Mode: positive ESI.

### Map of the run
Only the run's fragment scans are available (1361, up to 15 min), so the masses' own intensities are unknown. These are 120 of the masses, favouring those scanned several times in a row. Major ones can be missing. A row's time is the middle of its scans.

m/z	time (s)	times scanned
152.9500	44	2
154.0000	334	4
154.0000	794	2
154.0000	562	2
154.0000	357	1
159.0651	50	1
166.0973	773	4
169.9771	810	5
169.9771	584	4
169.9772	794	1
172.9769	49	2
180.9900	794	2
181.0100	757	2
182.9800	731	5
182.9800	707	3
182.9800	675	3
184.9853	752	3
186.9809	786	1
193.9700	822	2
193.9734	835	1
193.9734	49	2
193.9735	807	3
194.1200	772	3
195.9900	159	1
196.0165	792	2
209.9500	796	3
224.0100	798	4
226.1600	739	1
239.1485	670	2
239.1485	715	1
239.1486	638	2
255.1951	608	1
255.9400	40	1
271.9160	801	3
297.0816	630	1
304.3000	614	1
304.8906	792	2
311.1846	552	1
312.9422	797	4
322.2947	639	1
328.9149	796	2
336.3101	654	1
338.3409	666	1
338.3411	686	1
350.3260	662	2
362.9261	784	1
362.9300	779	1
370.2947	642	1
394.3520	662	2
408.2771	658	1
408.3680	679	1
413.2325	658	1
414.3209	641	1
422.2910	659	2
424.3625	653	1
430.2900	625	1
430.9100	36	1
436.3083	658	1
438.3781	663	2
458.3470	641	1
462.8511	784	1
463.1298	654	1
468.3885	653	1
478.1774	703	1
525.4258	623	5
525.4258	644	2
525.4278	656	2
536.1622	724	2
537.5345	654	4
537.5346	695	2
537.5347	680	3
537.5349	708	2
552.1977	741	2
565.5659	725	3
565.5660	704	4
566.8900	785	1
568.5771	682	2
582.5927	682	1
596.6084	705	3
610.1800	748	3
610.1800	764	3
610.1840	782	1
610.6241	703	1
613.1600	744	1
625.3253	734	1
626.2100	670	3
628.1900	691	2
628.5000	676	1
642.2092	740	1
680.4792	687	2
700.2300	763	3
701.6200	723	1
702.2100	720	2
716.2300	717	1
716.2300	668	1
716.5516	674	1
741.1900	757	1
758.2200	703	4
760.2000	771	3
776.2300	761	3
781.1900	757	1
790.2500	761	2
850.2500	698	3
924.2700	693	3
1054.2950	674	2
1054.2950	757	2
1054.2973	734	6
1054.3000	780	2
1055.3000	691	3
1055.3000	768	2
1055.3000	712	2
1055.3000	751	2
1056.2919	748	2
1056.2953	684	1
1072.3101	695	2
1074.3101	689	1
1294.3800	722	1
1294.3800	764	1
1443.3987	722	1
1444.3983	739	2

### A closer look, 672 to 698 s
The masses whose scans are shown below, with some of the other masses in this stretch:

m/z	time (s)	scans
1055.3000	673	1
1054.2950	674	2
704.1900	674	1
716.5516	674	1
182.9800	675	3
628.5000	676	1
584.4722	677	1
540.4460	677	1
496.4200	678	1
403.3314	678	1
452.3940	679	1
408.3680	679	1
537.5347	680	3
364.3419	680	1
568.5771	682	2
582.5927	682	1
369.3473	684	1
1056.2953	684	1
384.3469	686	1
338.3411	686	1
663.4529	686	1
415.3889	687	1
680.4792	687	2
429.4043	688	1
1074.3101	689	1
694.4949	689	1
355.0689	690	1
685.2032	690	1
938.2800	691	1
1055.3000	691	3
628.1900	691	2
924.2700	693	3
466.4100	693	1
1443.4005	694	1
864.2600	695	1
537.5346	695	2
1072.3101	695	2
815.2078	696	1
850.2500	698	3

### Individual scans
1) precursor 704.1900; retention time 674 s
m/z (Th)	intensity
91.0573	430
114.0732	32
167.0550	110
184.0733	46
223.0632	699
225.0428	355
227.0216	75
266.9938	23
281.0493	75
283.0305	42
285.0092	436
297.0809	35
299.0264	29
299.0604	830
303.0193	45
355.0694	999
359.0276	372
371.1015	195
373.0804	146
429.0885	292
Reads as siloxane background ion.

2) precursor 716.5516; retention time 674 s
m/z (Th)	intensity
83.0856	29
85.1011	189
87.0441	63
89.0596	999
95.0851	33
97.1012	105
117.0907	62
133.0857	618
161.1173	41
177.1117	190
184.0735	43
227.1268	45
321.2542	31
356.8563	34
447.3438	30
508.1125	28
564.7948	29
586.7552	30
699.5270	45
Tentatively CCCCCCCCCCCCCCOCCOCCOCCOCCOCCOCCOCCOCCOCCOCCOCCO or a related isomer (C36H74O12, [M+NH4]+). Class: Organooxygen compounds.

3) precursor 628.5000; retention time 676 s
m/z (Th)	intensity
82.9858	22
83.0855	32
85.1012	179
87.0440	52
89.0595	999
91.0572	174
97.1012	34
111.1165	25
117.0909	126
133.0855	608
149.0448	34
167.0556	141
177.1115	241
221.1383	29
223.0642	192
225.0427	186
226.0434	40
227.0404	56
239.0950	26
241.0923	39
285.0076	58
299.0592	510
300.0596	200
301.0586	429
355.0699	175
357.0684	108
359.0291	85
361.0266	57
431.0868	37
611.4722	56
Ion C32H70NO10+, likely [M+NH4]+ of C32H66O10; structure open. Class: Organooxygen compounds.

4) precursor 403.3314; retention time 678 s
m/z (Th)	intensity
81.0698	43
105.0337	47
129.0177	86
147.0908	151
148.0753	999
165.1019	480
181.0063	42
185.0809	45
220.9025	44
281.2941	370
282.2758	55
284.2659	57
Ion C25H43N2O2+, likely [M+H]+ of C25H42N2O2; structure open. Class: Benzene and substituted derivatives.

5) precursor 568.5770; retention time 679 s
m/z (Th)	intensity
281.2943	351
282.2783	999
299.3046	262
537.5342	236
Ion C35H74N3O2+, likely [M+NH4]+ of C35H70N2O2; structure open.
Possible structures for C35H70N2O2 [M+NH4]+ (probability):
  N-[2-(hexadecanoylamino)ethyl]heptadecanamide, CCCCCCCCCCCCCCCCC(=O)NCCNC(=O)CCCCCCCCCCCCCCC (0.48)
  something else (0.52)

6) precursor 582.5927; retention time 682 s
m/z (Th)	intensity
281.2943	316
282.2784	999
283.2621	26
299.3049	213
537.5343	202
Tentatively N-[2-(hexadecanoylamino)ethyl]octadecanamide, CCCCCCCCCCCCCCCCCC(=O)NCCNC(=O)CCCCCCCCCCCCCCC or a related isomer (C36H72N2O2, [M+NH4]+).

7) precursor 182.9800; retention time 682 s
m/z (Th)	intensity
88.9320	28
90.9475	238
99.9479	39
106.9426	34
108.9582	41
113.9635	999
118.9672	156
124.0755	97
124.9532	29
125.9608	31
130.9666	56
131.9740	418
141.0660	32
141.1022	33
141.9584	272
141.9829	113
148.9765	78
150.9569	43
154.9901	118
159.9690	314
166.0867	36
Reads as inorganic or metal-containing ion.

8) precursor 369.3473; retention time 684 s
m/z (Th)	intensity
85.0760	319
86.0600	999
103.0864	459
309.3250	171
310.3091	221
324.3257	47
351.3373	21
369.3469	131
Ion C22H45N2O2+, likely [M+H]+ of C22H44N2O2; structure open.
Possible structures for C22H44N2O2 [M+H]+ (probability):
  CCCCCCCCCCCCCCCCCC(=O)NCCNC(C)=O (in silico) (0.17)
  something else (0.83)

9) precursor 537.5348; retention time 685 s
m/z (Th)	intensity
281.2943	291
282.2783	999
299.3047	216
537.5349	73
[M+H]+ of C34H68N2O2; probably N-[2-(hexadecanoylamino)ethyl]hexadecanamide, CCCCCCCCCCCCCCCC(=O)NCCNC(=O)CCCCCCCCCCCCCCC or a near isomer. Class: Fatty Acyls.

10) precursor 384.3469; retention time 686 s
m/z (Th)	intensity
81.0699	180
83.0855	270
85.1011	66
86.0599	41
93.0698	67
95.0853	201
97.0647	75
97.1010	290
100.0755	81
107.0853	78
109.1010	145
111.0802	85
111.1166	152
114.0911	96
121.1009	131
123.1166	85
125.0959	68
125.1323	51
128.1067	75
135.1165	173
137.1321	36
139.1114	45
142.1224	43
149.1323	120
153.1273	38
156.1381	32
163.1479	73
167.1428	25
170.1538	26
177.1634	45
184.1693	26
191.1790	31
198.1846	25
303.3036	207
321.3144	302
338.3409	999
Ion C23H46NO3+, likely [M+H]+ of C23H45NO3; structure open.
Possible structures for C23H45NO3 [M+H]+ (probability):
  23-amino-23-oxotricosanoic acid, NC(=O)CCCCCCCCCCCCCCCCCCCCCC(=O)O (0.14)
  something else (0.86)

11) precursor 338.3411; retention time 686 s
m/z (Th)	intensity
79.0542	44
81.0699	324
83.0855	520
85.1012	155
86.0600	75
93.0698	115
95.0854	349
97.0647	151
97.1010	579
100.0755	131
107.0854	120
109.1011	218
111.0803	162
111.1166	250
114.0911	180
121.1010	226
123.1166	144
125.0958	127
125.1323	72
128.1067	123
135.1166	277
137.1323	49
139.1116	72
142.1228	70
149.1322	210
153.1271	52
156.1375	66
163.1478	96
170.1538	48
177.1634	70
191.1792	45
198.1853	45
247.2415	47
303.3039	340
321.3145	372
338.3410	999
The ion is C22H44NO+. Class: Fatty Acyls.

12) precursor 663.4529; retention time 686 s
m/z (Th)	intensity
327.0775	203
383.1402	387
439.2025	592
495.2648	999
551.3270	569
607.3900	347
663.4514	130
Putatively Tris(2,4-di-tert-butylphenyl)phosphate (C42H63O4P, [M+H]+): CC(C)(C)c1ccc(OP(=O)(Oc2ccc(C(C)(C)C)cc2C(C)(C)C)Oc2ccc(C(C)(C)C)cc2C(C)(C)C)c(C(C)(C)C)c1. Compound class: Organic phosphoric acids and derivatives.

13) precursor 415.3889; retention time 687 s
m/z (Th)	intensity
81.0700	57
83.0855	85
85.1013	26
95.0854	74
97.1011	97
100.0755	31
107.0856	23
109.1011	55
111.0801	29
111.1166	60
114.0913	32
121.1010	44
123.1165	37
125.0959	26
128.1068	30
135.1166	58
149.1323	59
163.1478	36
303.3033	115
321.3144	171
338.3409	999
Best ion formula, uncertain: C24H51N2O3+.

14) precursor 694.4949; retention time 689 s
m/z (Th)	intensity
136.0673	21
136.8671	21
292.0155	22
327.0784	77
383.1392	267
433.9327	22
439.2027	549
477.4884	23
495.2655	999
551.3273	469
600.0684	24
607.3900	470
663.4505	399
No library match. Tentative formulas, best first: C43H69NO4P+ 0.18. Mass differences fit CH5N to 663.4505.

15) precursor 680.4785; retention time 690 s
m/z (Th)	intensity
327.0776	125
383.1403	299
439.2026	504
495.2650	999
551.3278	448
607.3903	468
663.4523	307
Appears at about the same time as scan 12, and together they fit one molecule, C42H63O4P, as [M+H]+ there and [M+NH4]+ here. Tentatively Tris(2,4-di-tert-butylphenyl)phosphate, CC(C)(C)c1ccc(OP(=O)(Oc2ccc(C(C)(C)C)cc2C(C)(C)C)Oc2ccc(C(C)(C)C)cc2C(C)(C)C)c(C(C)(C)C)c1 (C42H63O4P, [M+NH4]+). Class: Organic phosphoric acids and derivatives.
Possible structures for C42H63O4P [M+NH4]+ (probability):
  Tris(2,4-di-tert-butylphenyl)phosphate, CC(C)(C)c1ccc(OP(=O)(Oc2ccc(C(C)(C)C)cc2C(C)(C)C)Oc2ccc(C(C)(C)C)cc2C(C)(C)C)c(C(C)(C)C)c1 (0.53)
  something else (0.47)

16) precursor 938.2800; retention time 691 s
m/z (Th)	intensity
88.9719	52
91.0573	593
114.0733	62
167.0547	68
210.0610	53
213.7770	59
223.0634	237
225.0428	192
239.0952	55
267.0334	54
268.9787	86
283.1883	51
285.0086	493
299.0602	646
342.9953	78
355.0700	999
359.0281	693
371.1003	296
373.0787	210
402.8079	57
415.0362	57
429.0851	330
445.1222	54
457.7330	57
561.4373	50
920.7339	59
Reads as siloxane background ion.

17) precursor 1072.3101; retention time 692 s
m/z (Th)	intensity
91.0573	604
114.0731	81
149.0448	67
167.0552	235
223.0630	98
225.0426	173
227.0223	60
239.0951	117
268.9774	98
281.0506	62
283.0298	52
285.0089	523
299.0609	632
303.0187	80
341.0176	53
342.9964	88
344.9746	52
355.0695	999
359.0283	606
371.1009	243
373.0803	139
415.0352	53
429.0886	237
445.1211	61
Reads as siloxane background ion.

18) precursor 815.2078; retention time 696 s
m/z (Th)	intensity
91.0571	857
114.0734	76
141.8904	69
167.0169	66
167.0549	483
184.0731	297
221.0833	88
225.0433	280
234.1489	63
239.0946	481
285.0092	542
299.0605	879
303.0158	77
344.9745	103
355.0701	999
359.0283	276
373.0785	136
Reads as siloxane background ion.

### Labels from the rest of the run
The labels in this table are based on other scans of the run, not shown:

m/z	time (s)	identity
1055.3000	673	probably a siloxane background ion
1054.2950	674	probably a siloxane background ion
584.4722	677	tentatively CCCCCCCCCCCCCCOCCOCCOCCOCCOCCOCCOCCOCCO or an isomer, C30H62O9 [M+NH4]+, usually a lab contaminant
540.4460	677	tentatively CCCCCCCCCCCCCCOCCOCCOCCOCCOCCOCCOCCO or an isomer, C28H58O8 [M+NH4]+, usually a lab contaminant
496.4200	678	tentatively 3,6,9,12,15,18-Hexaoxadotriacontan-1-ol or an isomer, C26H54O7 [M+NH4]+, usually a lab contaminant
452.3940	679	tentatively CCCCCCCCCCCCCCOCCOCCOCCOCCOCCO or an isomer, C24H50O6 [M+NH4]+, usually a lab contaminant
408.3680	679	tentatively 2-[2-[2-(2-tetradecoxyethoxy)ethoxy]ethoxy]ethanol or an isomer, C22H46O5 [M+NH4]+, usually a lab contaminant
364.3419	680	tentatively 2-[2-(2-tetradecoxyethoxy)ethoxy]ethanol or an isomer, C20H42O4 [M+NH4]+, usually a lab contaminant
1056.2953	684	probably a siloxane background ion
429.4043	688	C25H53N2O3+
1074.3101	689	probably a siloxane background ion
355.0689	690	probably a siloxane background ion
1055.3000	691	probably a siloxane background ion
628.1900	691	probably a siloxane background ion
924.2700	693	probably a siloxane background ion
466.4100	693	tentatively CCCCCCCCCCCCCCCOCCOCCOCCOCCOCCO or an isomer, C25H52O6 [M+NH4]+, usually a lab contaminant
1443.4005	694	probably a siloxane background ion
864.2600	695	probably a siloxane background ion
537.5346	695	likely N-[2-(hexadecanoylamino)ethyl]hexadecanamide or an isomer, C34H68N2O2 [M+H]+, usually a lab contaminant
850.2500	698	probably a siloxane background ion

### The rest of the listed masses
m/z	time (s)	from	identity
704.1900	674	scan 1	probably a siloxane background ion
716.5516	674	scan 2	tentatively CCCCCCCCCCCCCCOCCOCCOCCOCCOCCOCCOCCOCCOCCOCCOCCO or an isomer, C36H74O12 [M+NH4]+, usually a lab contaminant
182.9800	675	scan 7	probably an inorganic or metal-containing ion
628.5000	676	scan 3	probably C32H66O10 [M+NH4]+, in a PEG-type series, so probably a contaminant
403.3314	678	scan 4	probably C25H42N2O2 [M+H]+
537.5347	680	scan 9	likely N-[2-(hexadecanoylamino)ethyl]hexadecanamide or an isomer, C34H68N2O2 [M+H]+, usually a lab contaminant
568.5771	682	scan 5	probably C35H70N2O2 [M+NH4]+
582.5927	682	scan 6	tentatively N-[2-(hexadecanoylamino)ethyl]octadecanamide or an isomer, C36H72N2O2 [M+NH4]+, usually a lab contaminant
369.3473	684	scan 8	probably C22H44N2O2 [M+H]+
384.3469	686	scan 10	probably C23H45NO3 [M+H]+
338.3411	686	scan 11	C22H44NO+
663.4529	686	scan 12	putatively Tris(2,4-di-tert-butylphenyl)phosphate, C42H63O4P [M+H]+, usually a lab contaminant
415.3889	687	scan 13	tentatively C24H51N2O3+
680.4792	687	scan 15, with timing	probably [M+NH4]+ of the molecule that gives 663.4529 (putatively Tris(2,4-di-tert-butylphenyl)phosphate), usually a lab contaminant
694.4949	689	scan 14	unassigned
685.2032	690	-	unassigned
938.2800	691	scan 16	probably a siloxane background ion
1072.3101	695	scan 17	probably a siloxane background ion
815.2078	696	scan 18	probably a siloxane background ion

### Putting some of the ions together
- At 686 s, 2 masses probably come from one molecule, putatively Tris(2,4-di-tert-butylphenyl)phosphate (C42H63O4P), usually a lab contaminant: 663.4529 [M+H]+ and 680.4792 [M+NH4]+.